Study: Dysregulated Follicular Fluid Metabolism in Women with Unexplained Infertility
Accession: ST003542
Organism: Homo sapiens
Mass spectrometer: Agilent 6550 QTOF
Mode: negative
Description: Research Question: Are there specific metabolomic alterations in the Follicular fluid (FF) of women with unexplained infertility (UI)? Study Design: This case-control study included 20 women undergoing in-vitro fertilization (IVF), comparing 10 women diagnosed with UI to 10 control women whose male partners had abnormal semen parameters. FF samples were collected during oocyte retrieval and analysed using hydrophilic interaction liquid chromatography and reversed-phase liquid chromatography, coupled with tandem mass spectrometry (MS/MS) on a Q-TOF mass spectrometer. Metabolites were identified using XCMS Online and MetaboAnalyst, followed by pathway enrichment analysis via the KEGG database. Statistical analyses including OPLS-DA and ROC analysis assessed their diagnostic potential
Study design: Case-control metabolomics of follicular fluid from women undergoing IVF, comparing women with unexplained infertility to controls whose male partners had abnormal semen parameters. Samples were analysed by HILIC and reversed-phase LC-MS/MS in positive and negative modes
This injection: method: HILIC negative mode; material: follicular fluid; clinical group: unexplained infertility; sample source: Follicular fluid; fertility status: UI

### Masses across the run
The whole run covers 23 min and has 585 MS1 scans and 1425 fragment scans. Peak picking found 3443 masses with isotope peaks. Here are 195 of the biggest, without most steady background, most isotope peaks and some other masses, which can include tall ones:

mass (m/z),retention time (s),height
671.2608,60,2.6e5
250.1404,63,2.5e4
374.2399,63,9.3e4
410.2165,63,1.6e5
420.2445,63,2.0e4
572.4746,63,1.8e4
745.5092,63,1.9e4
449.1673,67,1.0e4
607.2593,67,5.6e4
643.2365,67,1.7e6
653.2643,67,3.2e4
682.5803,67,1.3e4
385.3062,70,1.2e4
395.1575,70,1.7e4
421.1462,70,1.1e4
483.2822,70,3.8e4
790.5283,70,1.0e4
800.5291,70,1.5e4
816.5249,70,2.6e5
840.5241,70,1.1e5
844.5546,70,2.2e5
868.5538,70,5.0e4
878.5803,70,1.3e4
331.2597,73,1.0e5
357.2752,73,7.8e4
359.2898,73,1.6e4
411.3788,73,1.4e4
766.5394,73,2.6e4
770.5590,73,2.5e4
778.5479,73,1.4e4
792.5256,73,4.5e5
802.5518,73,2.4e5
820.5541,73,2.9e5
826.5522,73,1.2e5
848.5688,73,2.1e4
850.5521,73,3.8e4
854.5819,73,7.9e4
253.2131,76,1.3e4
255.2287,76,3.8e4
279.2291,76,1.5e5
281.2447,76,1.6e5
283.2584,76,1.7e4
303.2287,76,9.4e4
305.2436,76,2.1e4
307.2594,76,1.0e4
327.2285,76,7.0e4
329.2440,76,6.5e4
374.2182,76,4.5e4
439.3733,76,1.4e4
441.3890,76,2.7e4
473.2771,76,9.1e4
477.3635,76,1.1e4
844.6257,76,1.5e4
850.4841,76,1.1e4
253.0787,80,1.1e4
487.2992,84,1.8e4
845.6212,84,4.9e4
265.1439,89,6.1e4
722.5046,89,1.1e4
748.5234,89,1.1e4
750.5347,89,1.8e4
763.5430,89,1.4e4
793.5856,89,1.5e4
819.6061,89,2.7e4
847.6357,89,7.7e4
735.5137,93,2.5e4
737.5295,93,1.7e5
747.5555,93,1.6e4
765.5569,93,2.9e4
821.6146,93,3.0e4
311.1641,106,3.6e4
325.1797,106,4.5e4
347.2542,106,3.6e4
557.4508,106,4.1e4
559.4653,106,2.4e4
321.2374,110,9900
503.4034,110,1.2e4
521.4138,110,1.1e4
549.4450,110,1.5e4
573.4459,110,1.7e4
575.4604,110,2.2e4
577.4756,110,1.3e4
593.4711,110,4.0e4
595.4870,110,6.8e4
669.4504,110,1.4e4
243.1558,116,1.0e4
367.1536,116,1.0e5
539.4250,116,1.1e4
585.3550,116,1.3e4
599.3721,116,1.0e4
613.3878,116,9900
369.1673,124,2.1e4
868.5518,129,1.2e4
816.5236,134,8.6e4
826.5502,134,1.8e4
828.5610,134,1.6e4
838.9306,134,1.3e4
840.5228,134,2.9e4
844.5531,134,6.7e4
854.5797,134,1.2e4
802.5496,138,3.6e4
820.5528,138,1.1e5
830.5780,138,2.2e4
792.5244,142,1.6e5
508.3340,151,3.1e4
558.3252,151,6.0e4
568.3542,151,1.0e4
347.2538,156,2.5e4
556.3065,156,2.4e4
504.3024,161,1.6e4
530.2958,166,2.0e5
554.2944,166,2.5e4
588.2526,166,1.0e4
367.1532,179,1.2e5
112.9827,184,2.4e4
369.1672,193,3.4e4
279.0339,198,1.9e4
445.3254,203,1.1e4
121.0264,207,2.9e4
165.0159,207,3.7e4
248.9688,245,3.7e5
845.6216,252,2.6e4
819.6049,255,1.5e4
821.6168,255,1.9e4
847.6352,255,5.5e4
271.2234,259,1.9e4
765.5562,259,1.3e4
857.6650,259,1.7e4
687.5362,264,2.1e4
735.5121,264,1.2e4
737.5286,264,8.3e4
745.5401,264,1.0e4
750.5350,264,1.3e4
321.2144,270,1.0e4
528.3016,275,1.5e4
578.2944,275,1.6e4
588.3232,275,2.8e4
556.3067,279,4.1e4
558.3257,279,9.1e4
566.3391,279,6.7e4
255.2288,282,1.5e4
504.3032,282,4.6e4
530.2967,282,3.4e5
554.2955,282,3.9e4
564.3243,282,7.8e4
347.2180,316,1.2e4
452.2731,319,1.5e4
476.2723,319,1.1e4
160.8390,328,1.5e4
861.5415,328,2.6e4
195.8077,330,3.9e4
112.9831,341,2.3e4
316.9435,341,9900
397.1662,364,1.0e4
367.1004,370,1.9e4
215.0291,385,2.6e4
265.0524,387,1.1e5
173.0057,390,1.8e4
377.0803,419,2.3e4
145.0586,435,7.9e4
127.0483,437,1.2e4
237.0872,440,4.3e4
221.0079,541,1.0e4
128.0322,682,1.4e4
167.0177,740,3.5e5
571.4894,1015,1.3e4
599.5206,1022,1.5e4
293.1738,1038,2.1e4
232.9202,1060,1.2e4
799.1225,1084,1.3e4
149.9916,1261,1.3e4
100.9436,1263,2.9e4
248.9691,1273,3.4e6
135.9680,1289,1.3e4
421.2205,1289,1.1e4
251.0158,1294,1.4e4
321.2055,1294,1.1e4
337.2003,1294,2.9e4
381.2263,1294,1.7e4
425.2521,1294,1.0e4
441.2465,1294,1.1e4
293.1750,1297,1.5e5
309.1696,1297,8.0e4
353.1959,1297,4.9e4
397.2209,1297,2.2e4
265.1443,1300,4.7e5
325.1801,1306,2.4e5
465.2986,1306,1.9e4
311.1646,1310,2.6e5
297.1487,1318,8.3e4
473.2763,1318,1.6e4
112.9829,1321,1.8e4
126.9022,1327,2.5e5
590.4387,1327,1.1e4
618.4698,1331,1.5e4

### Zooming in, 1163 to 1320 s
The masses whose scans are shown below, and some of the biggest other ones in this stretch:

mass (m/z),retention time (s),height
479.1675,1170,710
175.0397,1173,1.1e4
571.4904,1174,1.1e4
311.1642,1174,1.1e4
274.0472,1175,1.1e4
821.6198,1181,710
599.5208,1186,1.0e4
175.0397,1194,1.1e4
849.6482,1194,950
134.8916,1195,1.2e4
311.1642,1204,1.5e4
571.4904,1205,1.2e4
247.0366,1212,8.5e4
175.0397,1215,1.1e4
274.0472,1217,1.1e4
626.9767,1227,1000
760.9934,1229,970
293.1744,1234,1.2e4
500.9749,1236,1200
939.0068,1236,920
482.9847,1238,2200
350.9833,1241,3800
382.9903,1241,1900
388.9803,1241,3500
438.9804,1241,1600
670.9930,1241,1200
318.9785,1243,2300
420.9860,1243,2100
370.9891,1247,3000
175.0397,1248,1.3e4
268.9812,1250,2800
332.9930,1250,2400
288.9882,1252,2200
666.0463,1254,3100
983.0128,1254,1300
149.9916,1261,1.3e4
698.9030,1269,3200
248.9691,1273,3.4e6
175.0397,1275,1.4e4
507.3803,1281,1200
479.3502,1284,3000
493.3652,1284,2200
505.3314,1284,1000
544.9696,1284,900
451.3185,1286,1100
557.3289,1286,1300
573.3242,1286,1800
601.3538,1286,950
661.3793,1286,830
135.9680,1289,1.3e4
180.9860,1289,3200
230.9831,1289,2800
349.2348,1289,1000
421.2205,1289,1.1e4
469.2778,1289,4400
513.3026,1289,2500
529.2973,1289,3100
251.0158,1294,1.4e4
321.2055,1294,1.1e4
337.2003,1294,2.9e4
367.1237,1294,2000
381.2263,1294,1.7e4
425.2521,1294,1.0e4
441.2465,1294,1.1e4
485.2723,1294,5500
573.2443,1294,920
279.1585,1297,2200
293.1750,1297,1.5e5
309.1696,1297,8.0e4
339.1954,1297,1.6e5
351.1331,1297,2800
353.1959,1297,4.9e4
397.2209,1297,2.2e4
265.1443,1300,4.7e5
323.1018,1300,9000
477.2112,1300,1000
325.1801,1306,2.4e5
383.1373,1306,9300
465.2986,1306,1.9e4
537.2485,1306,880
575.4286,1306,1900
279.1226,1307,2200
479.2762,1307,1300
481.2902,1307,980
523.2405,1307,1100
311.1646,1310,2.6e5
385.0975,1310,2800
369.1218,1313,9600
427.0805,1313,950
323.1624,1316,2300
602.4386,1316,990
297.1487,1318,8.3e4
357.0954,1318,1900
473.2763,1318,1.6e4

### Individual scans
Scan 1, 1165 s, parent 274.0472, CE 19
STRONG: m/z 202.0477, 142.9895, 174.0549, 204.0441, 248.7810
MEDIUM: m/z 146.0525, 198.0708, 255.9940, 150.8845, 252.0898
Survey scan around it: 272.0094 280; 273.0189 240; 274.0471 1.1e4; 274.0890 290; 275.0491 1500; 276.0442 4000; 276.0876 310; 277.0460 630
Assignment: Formula candidates: C10H13NO6P-, score 0.45; C11H13ClNO5-, score 0.40. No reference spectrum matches.

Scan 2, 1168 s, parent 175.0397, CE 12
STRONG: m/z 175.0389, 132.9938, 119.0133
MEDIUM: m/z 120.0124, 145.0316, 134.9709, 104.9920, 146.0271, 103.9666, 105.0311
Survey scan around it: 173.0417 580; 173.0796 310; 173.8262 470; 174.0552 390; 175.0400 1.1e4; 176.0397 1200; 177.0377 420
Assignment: Likely calcium adduct ion: CaC4H11N2O3-. A better scan would help confirm this. Estimated probability 0.80.

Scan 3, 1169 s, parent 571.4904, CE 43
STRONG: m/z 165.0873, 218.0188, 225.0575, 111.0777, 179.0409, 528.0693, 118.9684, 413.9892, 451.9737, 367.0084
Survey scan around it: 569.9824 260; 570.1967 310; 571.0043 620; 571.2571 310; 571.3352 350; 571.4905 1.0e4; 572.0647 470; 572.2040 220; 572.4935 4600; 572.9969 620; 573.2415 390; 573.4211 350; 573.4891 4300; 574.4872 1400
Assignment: Ion formula probably C34H67O6-. Much of the strong signal is not assigned to this ion.

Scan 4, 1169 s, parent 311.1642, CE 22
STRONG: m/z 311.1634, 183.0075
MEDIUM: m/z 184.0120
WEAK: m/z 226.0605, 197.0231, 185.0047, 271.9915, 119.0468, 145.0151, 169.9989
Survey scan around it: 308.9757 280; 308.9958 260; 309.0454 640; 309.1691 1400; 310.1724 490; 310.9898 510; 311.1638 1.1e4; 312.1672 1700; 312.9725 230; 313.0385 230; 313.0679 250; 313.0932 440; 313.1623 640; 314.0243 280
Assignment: Formula candidates: C20H23O3-, score 0.43. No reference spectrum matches.

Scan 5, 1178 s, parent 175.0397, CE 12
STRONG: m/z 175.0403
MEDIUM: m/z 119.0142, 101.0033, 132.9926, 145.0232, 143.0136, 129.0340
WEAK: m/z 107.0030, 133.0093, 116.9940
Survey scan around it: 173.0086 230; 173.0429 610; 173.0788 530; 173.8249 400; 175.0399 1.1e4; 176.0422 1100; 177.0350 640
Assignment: Likely calcium adduct ion: CaC4H11N2O3-. Estimated probability 0.82.

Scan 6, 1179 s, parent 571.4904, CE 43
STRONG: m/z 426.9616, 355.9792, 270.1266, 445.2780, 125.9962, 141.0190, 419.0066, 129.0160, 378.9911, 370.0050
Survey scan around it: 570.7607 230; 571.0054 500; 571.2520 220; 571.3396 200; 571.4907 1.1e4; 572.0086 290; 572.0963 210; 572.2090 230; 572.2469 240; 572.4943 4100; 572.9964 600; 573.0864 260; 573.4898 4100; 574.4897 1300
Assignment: Ion formula probably C34H67O6-. Much of the strong signal is not assigned to this ion.

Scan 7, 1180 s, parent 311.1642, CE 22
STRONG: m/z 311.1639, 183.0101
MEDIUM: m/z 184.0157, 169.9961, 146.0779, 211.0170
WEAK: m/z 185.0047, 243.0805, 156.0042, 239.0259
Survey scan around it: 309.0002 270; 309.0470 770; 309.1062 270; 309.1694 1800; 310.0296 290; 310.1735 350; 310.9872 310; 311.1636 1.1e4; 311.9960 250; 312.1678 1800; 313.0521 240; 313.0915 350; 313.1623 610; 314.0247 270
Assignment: Ion formula C20H23O3-; adduct and structure open. A better scan would help confirm this.

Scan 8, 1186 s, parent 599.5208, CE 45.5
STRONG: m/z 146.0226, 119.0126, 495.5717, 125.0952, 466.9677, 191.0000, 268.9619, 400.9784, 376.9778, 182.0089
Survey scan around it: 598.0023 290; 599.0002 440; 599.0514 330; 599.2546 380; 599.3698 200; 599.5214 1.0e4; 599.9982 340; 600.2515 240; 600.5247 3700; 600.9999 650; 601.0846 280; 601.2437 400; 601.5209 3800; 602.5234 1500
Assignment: Ion formula probably C36H71O6-. Much of the strong signal is not assigned to this ion.

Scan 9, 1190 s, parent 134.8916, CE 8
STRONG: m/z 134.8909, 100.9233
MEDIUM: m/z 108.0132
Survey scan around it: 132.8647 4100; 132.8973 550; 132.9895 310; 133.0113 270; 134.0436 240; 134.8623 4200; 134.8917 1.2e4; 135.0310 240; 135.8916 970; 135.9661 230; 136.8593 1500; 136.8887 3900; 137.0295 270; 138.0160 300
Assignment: Likely inorganic or metal-containing ion. A better scan would help confirm this. Estimated probability 0.78.

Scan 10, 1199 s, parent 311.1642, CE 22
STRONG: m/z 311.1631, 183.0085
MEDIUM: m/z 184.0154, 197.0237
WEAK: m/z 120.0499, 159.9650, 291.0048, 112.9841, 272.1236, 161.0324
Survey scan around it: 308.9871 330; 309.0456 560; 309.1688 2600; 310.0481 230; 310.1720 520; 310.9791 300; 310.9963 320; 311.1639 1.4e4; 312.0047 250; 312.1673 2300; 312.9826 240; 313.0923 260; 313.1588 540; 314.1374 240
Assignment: Ion formula probably C20H23O3-. A better scan would help confirm this.

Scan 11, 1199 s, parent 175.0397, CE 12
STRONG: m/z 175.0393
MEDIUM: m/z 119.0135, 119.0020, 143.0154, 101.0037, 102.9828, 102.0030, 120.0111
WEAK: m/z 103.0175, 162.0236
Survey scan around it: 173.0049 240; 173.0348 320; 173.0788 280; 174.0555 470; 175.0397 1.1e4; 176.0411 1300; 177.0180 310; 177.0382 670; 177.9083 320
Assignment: Likely calcium adduct ion: CaC4H11N2O3-. A better scan would help confirm this. Estimated probability 0.80.

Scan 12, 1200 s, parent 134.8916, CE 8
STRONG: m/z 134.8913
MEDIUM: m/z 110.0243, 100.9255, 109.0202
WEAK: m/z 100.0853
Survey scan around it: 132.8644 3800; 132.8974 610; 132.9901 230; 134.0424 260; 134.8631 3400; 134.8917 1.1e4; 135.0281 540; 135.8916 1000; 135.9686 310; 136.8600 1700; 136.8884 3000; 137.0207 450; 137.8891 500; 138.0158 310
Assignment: Likely inorganic or metal-containing ion. A better scan would help confirm this. Estimated probability 0.78.

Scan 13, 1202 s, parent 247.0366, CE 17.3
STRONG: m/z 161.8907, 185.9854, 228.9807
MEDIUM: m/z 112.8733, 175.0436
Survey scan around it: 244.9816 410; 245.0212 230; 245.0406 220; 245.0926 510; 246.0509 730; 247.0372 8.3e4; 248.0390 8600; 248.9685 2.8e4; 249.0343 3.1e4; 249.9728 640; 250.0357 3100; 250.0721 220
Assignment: Ion formula probably C8H11N2O5S-. A better scan would help confirm this. Much of the strong signal is not assigned to this ion.

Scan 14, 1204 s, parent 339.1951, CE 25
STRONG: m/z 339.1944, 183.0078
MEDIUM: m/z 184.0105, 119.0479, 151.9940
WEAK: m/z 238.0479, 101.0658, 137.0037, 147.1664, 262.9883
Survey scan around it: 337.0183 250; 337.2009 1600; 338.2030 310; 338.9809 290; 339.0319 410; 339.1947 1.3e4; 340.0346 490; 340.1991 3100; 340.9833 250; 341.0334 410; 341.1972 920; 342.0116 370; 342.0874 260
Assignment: Ion formula probably C22H27O3-. Estimated probability 0.54.

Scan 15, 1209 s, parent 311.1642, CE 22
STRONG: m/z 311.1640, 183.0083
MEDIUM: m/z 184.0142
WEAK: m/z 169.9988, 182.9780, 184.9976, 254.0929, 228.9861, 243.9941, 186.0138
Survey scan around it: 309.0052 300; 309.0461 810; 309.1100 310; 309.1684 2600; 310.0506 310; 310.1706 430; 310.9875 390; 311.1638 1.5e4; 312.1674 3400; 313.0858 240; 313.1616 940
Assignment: Ion formula probably C20H23O3-. A better scan would help confirm this. Estimated probability 0.83.

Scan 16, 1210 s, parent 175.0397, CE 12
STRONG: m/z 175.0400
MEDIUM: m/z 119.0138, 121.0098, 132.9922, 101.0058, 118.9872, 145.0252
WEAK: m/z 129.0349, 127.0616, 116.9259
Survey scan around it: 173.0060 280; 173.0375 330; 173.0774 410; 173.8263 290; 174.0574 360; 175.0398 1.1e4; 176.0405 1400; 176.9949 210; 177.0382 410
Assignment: Ion formula probably C10H7O3-. A better scan would help confirm this.

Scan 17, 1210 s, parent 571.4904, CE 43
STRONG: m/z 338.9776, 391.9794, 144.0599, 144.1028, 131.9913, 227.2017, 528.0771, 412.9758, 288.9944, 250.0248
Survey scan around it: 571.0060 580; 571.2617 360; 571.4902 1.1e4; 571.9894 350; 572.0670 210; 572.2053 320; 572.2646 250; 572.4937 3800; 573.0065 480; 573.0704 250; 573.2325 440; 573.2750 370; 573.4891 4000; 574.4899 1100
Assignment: Ion formula probably C34H67O6-. Much of the strong signal is not assigned to this ion.

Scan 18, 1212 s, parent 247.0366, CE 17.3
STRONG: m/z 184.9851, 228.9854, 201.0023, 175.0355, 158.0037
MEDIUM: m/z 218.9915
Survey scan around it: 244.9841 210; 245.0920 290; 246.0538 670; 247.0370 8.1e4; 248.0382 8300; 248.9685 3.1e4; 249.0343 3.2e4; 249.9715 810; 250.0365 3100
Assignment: Ion formula probably C8H11N2O5S-. A better scan would help confirm this. Much of the strong signal is not assigned to this ion.

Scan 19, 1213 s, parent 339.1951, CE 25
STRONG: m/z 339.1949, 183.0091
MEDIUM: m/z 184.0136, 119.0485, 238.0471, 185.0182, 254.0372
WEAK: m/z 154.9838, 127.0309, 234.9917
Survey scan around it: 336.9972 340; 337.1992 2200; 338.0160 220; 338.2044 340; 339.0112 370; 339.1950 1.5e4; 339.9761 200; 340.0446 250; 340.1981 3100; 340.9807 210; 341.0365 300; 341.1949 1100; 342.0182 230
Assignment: Ion formula probably C22H27O3-. A better scan would help confirm this.

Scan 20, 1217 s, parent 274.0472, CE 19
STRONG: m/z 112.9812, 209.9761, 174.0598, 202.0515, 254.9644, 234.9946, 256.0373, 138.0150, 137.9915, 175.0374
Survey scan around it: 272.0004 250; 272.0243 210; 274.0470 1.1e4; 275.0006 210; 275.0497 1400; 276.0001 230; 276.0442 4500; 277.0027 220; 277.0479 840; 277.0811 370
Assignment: Precursor loses H2O to 256.0373. No formula scored well. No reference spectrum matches.

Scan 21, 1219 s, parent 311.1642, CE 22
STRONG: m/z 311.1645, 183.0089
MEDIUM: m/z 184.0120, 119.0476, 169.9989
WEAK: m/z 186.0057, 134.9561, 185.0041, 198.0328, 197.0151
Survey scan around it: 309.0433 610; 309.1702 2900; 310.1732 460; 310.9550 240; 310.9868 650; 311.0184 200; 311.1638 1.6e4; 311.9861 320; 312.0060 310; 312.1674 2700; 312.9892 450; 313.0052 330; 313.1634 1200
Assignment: Ion formula probably C20H23O3-. A better scan would help confirm this.

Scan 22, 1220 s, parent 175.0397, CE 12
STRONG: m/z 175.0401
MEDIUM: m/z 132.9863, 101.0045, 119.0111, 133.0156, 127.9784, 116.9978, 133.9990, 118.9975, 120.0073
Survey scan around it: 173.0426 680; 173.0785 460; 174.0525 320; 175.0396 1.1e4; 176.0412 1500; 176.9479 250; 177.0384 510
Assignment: Ion formula probably C10H7O3-. A better scan would help confirm this.

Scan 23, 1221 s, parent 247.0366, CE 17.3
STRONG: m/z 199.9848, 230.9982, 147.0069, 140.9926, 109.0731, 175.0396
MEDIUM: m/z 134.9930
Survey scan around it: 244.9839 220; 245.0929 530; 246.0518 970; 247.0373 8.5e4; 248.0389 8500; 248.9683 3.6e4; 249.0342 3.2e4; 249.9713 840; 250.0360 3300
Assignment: Ion formula probably C8H11N2O5S-. A better scan would help confirm this. Much of the strong signal is not assigned to this ion.

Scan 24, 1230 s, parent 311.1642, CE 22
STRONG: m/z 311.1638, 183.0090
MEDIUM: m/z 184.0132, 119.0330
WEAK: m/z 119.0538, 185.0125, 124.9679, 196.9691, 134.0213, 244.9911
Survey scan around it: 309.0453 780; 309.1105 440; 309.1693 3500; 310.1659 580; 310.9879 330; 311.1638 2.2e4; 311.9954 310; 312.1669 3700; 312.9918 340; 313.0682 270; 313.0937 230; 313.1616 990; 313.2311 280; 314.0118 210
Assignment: Ion formula probably C20H23O3-. A better scan would help confirm this.

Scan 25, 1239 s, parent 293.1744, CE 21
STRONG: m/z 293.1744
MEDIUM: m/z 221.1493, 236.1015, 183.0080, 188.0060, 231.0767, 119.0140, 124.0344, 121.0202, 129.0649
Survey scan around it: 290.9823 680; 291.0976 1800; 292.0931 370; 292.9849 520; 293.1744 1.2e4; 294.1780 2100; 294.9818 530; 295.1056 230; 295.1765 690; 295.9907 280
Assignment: Ion formula probably C17H25O4-.

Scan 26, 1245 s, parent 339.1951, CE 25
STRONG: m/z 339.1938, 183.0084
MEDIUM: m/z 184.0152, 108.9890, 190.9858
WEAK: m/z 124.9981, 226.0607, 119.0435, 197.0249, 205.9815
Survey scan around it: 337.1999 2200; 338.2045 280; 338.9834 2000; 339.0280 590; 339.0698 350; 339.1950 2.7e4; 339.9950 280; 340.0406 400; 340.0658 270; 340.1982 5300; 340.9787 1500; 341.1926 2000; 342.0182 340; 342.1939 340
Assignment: Ion formula probably C22H27O3-. A better scan would help confirm this. Estimated probability 0.69.

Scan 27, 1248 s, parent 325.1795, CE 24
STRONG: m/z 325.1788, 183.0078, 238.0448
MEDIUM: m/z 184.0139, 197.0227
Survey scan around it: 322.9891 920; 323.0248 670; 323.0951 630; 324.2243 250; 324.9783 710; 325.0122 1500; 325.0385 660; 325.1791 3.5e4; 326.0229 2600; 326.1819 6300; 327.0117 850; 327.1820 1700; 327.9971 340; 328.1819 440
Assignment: Likely iron adduct ion: FeC12H33N2O4-. Estimated probability 0.54.

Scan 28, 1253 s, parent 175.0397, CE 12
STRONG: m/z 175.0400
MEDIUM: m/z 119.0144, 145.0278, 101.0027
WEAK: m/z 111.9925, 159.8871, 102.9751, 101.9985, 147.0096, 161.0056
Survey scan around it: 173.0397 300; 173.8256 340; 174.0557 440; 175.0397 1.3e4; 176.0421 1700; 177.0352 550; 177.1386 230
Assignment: Likely calcium adduct ion: CaC4H11N2O3-. A better scan would help confirm this. Estimated probability 0.80.

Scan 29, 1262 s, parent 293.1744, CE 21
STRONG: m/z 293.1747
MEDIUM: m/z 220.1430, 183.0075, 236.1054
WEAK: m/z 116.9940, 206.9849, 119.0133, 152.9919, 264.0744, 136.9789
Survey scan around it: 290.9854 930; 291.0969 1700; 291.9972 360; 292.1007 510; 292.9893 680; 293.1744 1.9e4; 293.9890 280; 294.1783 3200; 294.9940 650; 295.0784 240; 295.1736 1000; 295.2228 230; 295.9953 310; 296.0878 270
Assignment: Ion formula probably C17H25O4-.

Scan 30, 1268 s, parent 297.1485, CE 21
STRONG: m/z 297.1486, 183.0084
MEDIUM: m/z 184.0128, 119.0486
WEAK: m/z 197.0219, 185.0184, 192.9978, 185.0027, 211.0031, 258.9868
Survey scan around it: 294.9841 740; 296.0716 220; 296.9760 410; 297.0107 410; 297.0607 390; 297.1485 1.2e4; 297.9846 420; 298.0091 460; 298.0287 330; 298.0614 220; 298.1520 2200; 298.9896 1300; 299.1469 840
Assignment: Ion formula probably C19H21O3-. A better scan would help confirm this.

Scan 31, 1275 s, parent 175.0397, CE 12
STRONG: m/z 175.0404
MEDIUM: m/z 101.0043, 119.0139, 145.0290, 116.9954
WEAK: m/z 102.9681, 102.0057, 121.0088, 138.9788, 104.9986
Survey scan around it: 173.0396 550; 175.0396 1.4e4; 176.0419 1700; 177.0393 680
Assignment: Likely calcium adduct ion: CaC5H10N3Na-. Estimated probability 0.59.

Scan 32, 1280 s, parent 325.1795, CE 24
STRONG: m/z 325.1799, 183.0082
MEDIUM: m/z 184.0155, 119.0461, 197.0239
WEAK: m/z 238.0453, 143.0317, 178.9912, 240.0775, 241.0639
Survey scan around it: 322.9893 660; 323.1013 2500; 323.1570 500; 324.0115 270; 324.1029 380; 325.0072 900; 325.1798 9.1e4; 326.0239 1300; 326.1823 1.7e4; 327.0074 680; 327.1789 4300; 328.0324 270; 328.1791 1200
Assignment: Formula candidates: C21H25O3-, score 0.82. The first would be C21H26O3 as [M-H]-. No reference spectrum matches.

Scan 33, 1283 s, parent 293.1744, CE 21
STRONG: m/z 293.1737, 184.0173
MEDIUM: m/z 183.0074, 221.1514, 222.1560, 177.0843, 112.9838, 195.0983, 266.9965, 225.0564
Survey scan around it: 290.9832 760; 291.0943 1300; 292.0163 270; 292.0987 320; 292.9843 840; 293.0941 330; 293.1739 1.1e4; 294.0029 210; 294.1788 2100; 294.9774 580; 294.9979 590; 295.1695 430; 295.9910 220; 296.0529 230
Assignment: Ion formula probably C17H25O4-.

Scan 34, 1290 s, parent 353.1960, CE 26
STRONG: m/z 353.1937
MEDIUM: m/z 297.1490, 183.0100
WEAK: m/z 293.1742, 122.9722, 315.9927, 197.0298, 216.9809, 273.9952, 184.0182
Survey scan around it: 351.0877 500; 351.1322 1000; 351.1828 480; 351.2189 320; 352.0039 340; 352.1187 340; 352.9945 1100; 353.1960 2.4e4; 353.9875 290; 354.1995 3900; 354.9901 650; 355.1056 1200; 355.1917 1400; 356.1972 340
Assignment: Ion formula probably C19H29O6-. Another ion of the same compound would help confirm this.

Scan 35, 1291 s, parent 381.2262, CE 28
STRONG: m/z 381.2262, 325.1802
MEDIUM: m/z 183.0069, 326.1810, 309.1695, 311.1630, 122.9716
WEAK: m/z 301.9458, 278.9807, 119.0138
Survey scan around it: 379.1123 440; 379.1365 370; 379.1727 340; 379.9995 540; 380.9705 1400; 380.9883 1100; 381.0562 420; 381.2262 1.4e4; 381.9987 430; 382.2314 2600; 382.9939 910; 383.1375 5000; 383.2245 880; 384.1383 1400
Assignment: Ion formula probably C21H33O6-.

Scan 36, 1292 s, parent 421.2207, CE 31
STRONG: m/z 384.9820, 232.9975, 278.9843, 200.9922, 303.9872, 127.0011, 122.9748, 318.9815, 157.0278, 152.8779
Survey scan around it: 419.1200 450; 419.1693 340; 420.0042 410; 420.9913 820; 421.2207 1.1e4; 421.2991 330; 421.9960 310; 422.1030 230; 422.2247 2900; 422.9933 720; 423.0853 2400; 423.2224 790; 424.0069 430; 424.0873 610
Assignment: Ion formula probably C23H33O7-. Much of the strong signal is not assigned to this ion.

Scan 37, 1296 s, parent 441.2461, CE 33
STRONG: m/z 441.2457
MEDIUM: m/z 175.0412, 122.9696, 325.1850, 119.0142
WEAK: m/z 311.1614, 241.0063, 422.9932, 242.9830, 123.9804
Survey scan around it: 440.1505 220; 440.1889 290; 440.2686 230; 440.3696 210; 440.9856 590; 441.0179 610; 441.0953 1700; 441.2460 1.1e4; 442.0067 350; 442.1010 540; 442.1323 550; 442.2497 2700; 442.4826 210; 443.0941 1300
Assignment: Ion formula probably C23H37O8-. Another ion of the same compound would help confirm this.

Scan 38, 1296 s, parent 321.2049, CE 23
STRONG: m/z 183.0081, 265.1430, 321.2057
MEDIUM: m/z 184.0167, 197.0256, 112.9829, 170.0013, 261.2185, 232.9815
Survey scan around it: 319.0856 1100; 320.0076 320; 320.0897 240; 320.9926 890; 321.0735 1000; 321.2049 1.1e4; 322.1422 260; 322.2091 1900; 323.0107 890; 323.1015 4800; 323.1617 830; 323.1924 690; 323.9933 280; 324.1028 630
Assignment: Ion formula probably C19H29O4-. Another ion of the same compound would help confirm this. Much of the strong signal is not assigned to this ion.

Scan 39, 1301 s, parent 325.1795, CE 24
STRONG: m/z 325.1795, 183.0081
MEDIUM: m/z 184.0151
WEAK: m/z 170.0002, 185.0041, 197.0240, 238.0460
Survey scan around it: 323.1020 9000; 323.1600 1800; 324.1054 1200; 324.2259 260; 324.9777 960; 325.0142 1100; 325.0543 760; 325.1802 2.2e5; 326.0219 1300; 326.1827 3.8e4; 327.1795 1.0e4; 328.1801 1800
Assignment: Likely iron adduct ion: FeC12H33N2O4-. Estimated probability 0.54.

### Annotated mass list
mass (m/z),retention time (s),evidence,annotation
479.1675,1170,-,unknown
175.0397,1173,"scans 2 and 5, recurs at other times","probably a calcium adduct ion (perhaps background, or a peak's tail)"
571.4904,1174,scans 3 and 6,tentatively C34H67O6- (the spectrum may be mixed)
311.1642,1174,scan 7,probably C20H23O3-
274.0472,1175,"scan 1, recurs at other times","unknown (perhaps background, or a peak's tail)"
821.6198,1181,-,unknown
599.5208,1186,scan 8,tentatively C36H71O6- (the spectrum may be mixed)
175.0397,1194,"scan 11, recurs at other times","probably a calcium adduct ion (perhaps background, or a peak's tail)"
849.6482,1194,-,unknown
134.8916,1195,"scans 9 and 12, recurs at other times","probably an inorganic or metal-containing ion (perhaps background, or a peak's tail)"
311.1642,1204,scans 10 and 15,tentatively C20H23O3-
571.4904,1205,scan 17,tentatively C34H67O6- (the spectrum may be mixed)
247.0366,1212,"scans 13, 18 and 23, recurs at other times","tentatively C8H11N2O5S- (the spectrum may be mixed) (perhaps background, or a peak's tail)"
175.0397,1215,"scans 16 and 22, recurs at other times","tentatively C10H7O3- (perhaps background, or a peak's tail)"
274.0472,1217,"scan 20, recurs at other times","unknown (perhaps background, or a peak's tail)"
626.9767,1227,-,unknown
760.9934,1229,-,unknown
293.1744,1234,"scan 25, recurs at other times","tentatively C17H25O4- (perhaps background, or a peak's tail)"
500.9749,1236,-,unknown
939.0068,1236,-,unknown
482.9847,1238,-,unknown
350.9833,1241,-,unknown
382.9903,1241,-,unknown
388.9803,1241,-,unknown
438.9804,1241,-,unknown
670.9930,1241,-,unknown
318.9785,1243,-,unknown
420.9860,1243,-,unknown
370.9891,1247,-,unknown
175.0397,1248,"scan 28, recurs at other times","probably a calcium adduct ion (perhaps background, or a peak's tail)"
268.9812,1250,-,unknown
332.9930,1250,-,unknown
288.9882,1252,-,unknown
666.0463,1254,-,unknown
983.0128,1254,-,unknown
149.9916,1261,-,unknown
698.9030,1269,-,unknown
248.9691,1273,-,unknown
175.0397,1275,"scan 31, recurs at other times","probably a calcium adduct ion (perhaps background, or a peak's tail)"
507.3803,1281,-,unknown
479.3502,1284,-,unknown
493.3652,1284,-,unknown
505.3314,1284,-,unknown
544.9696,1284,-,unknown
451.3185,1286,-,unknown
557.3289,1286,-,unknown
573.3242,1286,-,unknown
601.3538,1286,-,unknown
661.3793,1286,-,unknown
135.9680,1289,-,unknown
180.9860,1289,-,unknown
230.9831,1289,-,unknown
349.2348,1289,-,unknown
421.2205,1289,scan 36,tentatively C23H33O7- (the spectrum may be mixed)
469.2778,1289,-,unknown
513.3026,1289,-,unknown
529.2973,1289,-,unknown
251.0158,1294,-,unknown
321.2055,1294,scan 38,tentatively C19H29O4- (the spectrum may be mixed)
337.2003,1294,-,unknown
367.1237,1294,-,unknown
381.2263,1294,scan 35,tentatively C21H33O6-
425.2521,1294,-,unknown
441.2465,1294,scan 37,tentatively C23H37O8-
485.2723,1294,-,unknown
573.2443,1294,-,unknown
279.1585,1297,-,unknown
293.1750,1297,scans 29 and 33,tentatively C17H25O4-
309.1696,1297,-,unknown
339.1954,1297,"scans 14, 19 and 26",tentatively C22H27O3-
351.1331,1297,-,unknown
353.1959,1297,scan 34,tentatively C19H29O6-
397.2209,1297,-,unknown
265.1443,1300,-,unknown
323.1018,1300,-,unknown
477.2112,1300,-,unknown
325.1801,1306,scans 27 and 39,probably an iron adduct ion
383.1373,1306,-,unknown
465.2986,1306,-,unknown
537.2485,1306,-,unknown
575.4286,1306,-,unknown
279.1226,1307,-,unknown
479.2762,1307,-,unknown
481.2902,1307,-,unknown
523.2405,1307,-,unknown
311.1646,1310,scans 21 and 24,tentatively C20H23O3-
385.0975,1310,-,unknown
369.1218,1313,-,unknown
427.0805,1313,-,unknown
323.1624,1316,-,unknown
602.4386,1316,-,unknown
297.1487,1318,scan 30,tentatively C19H21O3-
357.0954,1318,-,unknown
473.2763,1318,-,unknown